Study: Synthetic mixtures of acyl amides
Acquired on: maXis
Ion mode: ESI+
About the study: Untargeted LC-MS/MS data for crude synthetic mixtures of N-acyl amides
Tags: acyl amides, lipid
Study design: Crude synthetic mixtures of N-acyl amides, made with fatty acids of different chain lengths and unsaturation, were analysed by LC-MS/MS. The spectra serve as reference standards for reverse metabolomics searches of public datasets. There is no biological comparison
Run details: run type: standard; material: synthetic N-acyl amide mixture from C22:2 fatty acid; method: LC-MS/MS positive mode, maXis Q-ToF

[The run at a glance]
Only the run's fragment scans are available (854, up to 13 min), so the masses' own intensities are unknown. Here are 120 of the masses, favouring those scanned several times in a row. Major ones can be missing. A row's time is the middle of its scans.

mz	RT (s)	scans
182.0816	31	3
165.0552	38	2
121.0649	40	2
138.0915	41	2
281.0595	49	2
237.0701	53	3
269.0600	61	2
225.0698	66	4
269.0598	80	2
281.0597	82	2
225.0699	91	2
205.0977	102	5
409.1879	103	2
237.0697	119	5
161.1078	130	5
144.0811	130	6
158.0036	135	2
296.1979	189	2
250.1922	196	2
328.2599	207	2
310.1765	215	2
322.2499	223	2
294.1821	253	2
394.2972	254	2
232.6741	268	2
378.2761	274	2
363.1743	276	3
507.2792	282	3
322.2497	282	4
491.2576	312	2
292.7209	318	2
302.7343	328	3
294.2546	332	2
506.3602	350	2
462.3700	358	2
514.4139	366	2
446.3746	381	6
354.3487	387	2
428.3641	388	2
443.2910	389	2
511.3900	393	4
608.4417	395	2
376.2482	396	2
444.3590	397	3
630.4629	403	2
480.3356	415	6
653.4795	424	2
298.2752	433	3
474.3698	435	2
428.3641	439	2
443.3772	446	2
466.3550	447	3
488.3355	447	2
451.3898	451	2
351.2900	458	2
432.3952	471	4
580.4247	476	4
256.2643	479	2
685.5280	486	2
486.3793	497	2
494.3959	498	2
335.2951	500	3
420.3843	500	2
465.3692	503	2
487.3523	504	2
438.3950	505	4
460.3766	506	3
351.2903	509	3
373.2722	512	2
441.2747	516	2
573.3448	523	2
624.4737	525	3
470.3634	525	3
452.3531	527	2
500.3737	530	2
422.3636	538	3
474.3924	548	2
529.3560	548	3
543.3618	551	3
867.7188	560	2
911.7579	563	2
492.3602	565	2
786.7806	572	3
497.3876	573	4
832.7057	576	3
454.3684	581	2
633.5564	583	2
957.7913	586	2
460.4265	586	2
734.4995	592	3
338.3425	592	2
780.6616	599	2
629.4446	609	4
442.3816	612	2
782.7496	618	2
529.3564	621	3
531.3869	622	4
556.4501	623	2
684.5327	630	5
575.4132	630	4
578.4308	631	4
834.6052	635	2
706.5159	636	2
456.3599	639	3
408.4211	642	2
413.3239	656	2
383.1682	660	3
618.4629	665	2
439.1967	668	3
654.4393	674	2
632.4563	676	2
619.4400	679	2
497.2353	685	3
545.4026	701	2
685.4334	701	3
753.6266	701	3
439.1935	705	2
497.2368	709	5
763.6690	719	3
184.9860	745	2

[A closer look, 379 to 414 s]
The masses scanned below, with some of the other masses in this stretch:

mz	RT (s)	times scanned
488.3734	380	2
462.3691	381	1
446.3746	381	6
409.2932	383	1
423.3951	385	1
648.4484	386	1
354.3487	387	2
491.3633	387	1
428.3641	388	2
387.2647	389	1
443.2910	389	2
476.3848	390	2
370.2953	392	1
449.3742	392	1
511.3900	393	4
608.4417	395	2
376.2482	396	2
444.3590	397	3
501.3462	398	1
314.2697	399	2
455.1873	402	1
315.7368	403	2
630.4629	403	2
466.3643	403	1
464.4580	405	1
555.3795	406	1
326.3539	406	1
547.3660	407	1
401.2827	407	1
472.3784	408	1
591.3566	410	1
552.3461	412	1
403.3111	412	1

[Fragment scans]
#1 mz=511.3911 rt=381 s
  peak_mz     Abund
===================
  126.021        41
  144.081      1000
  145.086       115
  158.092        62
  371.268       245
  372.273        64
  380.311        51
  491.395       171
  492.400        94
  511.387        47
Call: Ion formula probably C32H51N2O3+.
Peak assignments: 511.387 C32H51N2O3+ precursor | 371.268 C23H35N2O2+

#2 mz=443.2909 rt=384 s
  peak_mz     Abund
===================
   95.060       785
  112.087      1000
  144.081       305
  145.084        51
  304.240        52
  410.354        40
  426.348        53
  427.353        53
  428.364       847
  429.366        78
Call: Ion formula probably C26H39N2O4+.

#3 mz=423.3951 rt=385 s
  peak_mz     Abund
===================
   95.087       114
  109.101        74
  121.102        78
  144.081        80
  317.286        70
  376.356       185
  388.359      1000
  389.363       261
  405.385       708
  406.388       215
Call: Ion formula C26H51N2O2+; adduct and structure open.
Peak assignments: 405.385 C26H49N2O+ (H2O lost) | 388.359 C26H46NO+ (H2O + NH3 lost) | 376.356 C25H46NO+ (CH5NO lost) | 121.102 C9H13+ | 109.101 C8H13+ | 95.087 C7H11+

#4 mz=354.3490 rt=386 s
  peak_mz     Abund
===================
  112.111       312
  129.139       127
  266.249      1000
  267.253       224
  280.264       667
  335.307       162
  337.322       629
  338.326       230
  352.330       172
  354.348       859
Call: Probably FA 14:1 amide of spermidine, C21H43N3O, as [M+H]+.
Peak assignments: 354.348 C21H44N3O+ precursor | 337.322 C21H41N2O+ (NH3 lost) | 280.264 C18H34NO+ (C3H10N2 lost) | 266.249 C17H32NO+ (C4H12N2 lost) | 129.139 C7H17N2+ | 112.111 C7H14N+

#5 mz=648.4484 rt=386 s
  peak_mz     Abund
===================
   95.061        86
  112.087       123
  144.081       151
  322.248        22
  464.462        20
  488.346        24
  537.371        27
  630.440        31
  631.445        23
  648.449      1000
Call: Mass differences fit H2O to 630.440. By mass alone: 112.087 C5H10N3+, 95.061 C5H7N2+.

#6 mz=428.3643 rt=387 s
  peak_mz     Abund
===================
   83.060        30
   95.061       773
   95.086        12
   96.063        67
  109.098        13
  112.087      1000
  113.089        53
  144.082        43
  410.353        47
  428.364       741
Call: Ion formula C27H46N3O+; adduct and structure open. Likely class: Fatty Acyls.
Peak assignments: 428.364 C27H46N3O+ precursor | 410.353 C27H44N3+ (H2O lost) | 112.087 C5H10N3+ | 95.061 C5H7N2+

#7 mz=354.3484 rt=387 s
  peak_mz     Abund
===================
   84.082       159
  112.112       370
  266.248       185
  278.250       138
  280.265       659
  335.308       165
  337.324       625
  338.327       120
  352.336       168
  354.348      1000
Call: By mass alone: 112.112 C7H14N+.

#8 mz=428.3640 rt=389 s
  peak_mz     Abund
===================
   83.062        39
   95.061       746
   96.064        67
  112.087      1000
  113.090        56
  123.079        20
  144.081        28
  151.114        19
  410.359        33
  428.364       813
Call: Ion formula C27H46N3O+; adduct and structure open.
Peak assignments: 428.364 C27H46N3O+ precursor | 112.087 C5H10N3+ | 95.061 C5H7N2+

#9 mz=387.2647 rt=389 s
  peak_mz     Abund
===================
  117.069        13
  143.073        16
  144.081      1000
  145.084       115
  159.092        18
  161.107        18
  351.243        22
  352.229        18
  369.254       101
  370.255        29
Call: Likely formula C23H34N2O3 ([M+H]+, ion C23H35N2O3+).
Candidates for C23H34N2O3 [M+H]+, with the chance of each: O=C(O)CCCCCCCCCCCC(=O)NCCc1c[nH]c2ccccc12 (in silico) 19% | none of these 81%
Peak assignments: 369.254 C23H33N2O2+ (H2O lost)

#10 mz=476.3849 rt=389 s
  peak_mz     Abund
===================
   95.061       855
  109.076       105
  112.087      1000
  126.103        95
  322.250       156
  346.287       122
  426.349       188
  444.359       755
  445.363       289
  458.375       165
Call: Ion formula C28H50N3O3+; adduct and structure open.
Peak assignments: 458.375 C28H48N3O2+ (H2O lost) | 444.359 C27H46N3O2+ (CH4O lost) | 426.349 C27H44N3O+ | 322.250 C18H32N3O2+ | 126.103 C6H12N3+ | 112.087 C5H10N3+ | 109.076 C6H9N2+ | 95.061 C5H7N2+

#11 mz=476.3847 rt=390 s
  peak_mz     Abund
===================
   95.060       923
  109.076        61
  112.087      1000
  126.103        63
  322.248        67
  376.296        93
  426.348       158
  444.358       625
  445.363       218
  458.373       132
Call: Ion formula C28H50N3O3+; adduct and structure open.
Peak assignments: 444.358 C27H46N3O2+ (CH4O lost) | 426.348 C27H44N3O+ | 376.296 C22H38N3O2+ | 126.103 C6H12N3+ | 112.087 C5H10N3+ | 109.076 C6H9N2+ | 95.060 C5H7N2+

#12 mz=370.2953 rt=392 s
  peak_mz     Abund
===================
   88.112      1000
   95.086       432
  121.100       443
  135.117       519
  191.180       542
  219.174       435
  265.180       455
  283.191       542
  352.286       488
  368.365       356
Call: Ion formula C21H40NO4+; adduct and structure open.
Peak assignments: 352.286 C21H38NO3+ (H2O lost) | 283.191 C16H27O4+ (C5H13N lost) | 191.180 C14H23+ | 135.117 C10H15+ | 95.086 C7H11+ | 88.112 C5H14N+

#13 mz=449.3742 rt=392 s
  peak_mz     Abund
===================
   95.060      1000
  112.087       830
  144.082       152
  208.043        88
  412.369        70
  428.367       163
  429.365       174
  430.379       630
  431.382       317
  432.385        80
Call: Ion formula probably C27H49N2O3+. Some main peaks are unassigned, so the spectrum may be mixed.

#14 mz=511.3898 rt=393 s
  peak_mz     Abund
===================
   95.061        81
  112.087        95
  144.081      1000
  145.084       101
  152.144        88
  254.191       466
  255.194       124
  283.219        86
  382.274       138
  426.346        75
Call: Ion formula probably C32H51N2O3+.
Peak assignments: 382.274 C25H36NO2+ | 254.191 C18H24N+ | 152.144 C10H18N+ | 95.061 C5H7N2+

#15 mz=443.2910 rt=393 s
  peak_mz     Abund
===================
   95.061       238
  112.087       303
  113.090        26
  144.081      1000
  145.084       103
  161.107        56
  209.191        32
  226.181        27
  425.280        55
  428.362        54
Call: Ion formula probably C26H39N2O4+.
Peak assignments: 425.280 C26H37N2O3+ (H2O lost) | 161.107 C10H13N2+ | 95.061 C5H7N2+

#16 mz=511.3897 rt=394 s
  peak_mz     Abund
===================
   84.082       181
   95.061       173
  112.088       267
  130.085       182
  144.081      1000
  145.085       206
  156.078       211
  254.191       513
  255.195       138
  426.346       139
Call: Ion formula probably C32H51N2O3+.
Peak assignments: 254.191 C18H24N+ | 95.061 C5H7N2+ | 84.082 C5H10N+

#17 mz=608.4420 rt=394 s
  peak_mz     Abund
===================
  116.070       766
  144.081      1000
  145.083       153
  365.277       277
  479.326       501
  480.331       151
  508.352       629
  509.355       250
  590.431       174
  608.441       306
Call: Mass differences fit H2O to 590.431. By mass alone: 116.070 C5H10NO2+.

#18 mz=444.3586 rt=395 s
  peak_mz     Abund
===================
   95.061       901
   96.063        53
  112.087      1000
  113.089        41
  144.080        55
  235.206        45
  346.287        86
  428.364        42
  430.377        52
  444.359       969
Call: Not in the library, but it fragments like *NCCc1ncc[nH]1 with * = one 22:3 acyl chain offset by +15.9949 = +O. 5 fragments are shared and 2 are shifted. So [M+H]+ of C27H45N3O2. Reads as an extra oxygen (hydroxylated or oxidized form).
Peak assignments: 444.359 C27H46N3O2+ precursor | 112.087 C5H10N3+ | 95.061 C5H7N2+

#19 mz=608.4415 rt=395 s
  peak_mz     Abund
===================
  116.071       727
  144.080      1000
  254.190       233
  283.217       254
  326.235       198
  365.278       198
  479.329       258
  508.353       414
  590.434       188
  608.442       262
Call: By mass alone: 116.071 C5H10NO2+.

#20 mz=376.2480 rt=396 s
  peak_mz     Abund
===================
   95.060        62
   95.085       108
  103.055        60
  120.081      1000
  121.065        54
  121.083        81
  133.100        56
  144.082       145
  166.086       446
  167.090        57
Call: Likely formula C22H33NO4 ([M+H]+, ion C22H34NO4+).
Candidates for C22H33NO4 [M+H]+, with the chance of each: CCCC(=O)CCCCCCCCC(=O)NC(Cc1ccccc1)C(=O)O (in silico) 7% | CCCCCCCCCCCC(=O)C(=O)NC(Cc1ccccc1)C(=O)O (in silico) 5% | CCCCCCCCCCC(=O)CC(=O)NC(Cc1ccccc1)C(=O)O (in silico) 4% | none of these 84%
Peak assignments: 166.086 C9H12NO2+ | 121.065 C8H9O+ | 120.081 C8H10N+ | 103.055 C8H7+ | 95.085 C7H11+

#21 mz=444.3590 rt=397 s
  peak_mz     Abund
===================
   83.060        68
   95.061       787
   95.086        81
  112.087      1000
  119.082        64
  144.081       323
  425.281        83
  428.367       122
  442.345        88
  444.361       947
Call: Likely formula C27H45N3O2 ([M+H]+, ion C27H46N3O2+).
Peak assignments: 444.361 C27H46N3O2+ precursor | 119.082 C4H11N2O2+ | 112.087 C5H10N3+ | 95.086 C7H11+ | 95.061 C5H7N2+ | 83.060 C4H7N2+

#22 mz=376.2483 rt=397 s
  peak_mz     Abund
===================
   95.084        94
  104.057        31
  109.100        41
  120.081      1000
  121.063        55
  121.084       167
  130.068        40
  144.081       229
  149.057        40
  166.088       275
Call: Tentatively the lipid FA 13:1 amide of tyrosine (C22H33NO4, [M+H]+). This scan alone may not settle the call.
Peak assignments: 120.081 C8H10N+ | 109.100 C8H13+

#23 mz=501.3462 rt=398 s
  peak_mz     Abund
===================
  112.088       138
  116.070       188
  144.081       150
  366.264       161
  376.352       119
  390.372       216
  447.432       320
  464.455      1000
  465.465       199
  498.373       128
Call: By mass alone: 116.070 C5H10NO2+.

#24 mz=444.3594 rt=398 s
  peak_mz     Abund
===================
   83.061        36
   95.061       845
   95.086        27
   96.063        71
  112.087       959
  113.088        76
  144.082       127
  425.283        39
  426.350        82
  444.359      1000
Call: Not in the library, but it fragments like *NCCc1ncc[nH]1 with * = one 22:4 acyl chain offset by +18.0106 = +H2O. (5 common, 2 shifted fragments) That gives C27H46N3O2+. Suggests water added: a hydrated form, or a less dehydrated ion of the same compound.
Peak assignments: 444.359 C27H46N3O2+ precursor | 426.350 C27H44N3O+ (H2O lost) | 112.087 C5H10N3+ | 95.061 C5H7N2+ | 83.061 C4H7N2+

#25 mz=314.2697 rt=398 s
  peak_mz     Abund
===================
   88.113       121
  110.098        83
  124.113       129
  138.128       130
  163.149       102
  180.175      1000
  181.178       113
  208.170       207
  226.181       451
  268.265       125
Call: Likely formula C18H35NO3 ([M+H]+, ion C18H36NO3+).
Candidates for C18H35NO3 [M+H]+, with the chance of each: CCCCCNC(=O)CCCCCCCCCCCC(=O)O (in silico) 8% | CCC(C)CNC(=O)CCCCCCCCCCCC(=O)O (in silico) 6% | none of these 86%
Peak assignments: 268.265 C17H34NO+ (CH2O2 lost) | 226.181 C13H24NO2+ (C5H12O lost) | 180.175 C12H22N+ | 163.149 C12H19+ | 138.128 C9H16N+ | 124.113 C8H14N+ | 110.098 C7H12N+ | 88.113 C5H14N+

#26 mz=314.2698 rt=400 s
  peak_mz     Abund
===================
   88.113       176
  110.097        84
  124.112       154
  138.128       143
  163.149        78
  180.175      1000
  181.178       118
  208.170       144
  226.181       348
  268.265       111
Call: Likely formula C18H35NO3 ([M+H]+, ion C18H36NO3+).
Candidates for C18H35NO3 [M+H]+, with the chance of each: CCCCCNC(=O)CCCCCCCCCCCC(=O)O (in silico) 8% | CCC(C)CNC(=O)CCCCCCCCCCCC(=O)O (in silico) 6% | none of these 86%
Peak assignments: 268.265 C17H34NO+ (CH2O2 lost) | 226.181 C13H24NO2+ (C5H12O lost) | 180.175 C12H22N+ | 163.149 C12H19+ | 138.128 C9H16N+ | 124.112 C8H14N+ | 110.097 C7H12N+ | 88.113 C5H14N+

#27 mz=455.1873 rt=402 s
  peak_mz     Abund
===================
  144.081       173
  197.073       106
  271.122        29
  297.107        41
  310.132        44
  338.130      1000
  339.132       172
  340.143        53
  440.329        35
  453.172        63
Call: No confident match or formula.

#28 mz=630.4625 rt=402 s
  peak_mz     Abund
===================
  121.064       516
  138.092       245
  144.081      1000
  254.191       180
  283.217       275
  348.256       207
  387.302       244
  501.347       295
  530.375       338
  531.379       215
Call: C33H57FN9O2+ fits the precursor's mass; [M+H]+ of C33H56FN9O2. Structure not assigned.
Peak assignments: 501.347 C26H42FN8O+ | 387.302 C24H39N2O2+ | 348.256 C19H31FN5+ | 283.217 C19H27N2+

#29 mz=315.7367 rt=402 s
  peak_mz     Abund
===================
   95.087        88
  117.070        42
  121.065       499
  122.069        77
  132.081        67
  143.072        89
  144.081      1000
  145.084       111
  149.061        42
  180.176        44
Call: No confident match or formula.

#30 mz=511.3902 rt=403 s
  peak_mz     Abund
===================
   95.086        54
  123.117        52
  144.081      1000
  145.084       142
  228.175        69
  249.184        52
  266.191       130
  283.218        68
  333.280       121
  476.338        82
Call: Likely formula C32H50N2O3 ([M+H]+, ion C32H51N2O3+).
Peak assignments: 333.280 C22H37O2+ | 283.218 C19H27N2+ | 266.191 C19H24N+ | 228.175 C16H22N+ | 123.117 C9H15+ | 95.086 C7H11+

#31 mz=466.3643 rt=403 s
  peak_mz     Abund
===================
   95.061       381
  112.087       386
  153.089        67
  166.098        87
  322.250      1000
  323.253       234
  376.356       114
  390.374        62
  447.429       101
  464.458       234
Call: By mass alone: 95.061 C5H7N2+. Ranked ion formulas (unconfirmed): C26H48N3O4+, score 0.27.

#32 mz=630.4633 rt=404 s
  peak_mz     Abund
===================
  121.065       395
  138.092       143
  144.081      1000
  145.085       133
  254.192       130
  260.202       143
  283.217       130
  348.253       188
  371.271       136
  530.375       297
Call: By mass alone: 138.092 C8H12NO+, 121.065 C8H9O+.

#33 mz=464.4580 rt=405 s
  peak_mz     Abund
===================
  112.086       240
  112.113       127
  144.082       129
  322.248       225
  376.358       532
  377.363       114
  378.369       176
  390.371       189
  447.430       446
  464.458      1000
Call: Likely formula C29H57N3O ([M+H]+, ion C29H58N3O+). Likely class: Carboximidic acids and derivatives.
Peak assignments: 464.458 C29H58N3O+ precursor | 447.430 C29H55N2O+ (NH3 lost) | 376.358 C25H46NO+ (C4H12N2 lost) | 112.113 C7H14N+ | 112.086 C5H10N3+

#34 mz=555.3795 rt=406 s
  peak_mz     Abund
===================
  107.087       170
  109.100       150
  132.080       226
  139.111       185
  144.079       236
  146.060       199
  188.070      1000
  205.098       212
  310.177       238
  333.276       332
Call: Ion formula probably C33H51N2O5+.
Peak assignments: 333.276 C17H37N2O4+ | 310.177 C17H26O5+• | 205.098 C11H13N2O2+ | 188.070 C11H10NO2+ | 146.060 C9H8NO+ | 139.111 C9H15O+ | 132.080 C9H10N+ | 107.087 C8H11+

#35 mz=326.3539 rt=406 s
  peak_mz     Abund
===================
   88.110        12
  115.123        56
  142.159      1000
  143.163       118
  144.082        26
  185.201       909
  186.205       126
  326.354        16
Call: Likely formula C20H43N3 ([M+H]+, ion C20H44N3+).
Peak assignments: 326.354 C20H44N3+ precursor | 185.201 C11H25N2+ | 142.159 C9H20N+ | 115.123 C6H15N2+

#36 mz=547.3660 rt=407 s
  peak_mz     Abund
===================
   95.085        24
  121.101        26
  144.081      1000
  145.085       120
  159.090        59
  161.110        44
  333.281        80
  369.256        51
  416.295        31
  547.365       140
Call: Ion formula probably C33H47N4O3+.

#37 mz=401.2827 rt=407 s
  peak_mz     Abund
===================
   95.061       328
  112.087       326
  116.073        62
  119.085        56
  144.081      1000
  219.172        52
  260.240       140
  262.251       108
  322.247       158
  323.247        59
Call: By mass alone: 119.085 C9H11+, 112.087 C5H10N3+, 95.061 C5H7N2+.

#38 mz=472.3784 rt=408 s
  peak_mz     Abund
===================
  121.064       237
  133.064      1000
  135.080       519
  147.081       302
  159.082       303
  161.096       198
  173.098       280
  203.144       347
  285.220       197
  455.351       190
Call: Ion formula C30H50NO3+; adduct and structure open.
Peak assignments: 455.351 C30H47O3+ (NH3 lost) | 203.144 C14H19O+ | 161.096 C11H13O+ | 147.081 C10H11O+ | 135.080 C9H11O+ | 133.064 C9H9O+

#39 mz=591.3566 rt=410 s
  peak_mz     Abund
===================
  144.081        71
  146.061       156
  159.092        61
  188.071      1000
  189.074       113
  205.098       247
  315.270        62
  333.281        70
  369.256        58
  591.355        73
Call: By mass alone: 159.092 C10H11N2+.

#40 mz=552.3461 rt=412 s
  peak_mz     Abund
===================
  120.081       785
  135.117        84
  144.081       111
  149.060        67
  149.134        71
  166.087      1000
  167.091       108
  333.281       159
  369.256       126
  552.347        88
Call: By mass alone: 135.117 C10H15+, 120.081 C8H10N+. Commonly read as 120.081 (phenylalanine immonium), though other structures fit.

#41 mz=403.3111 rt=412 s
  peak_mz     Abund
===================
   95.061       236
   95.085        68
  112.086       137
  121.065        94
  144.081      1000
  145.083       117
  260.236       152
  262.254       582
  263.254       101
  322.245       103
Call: Ion formula probably C28H39N2+.
Peak assignments: 262.254 C18H32N+ | 95.085 C7H11+ | 95.061 C5H7N2+

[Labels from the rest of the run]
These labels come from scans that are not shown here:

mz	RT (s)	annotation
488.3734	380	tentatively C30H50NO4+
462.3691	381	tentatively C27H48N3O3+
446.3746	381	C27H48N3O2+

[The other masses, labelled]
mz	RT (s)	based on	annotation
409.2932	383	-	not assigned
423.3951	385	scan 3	C26H51N2O2+
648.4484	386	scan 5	not assigned
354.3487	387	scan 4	likely FA 14:1 amide of spermidine, C21H43N3O [M+H]+
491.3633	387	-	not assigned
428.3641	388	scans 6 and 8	C27H46N3O+
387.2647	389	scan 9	probably C23H34N2O3 [M+H]+
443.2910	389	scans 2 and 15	tentatively C26H39N2O4+
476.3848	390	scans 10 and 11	C28H50N3O3+
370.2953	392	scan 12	C21H40NO4+
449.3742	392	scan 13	tentatively C27H49N2O3+ (the spectrum may be mixed)
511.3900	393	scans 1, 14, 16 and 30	probably C32H50N2O3 [M+H]+
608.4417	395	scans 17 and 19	not assigned
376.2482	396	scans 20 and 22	tentatively FA 13:1 amide of tyrosine, C22H33NO4 [M+H]+
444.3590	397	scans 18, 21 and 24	probably C27H45N3O2 [M+H]+
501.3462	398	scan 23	not assigned
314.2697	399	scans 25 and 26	probably C18H35NO3 [M+H]+
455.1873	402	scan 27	not assigned
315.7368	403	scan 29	not assigned
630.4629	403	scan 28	probably C33H56FN9O2 [M+H]+
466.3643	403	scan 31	not assigned
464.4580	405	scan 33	probably C29H57N3O [M+H]+
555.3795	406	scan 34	tentatively C33H51N2O5+
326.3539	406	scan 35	probably C20H43N3 [M+H]+
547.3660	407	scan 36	tentatively C33H47N4O3+
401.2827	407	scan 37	not assigned
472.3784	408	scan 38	C30H50NO3+
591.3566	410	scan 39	not assigned
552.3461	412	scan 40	not assigned
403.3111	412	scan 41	tentatively C28H39N2+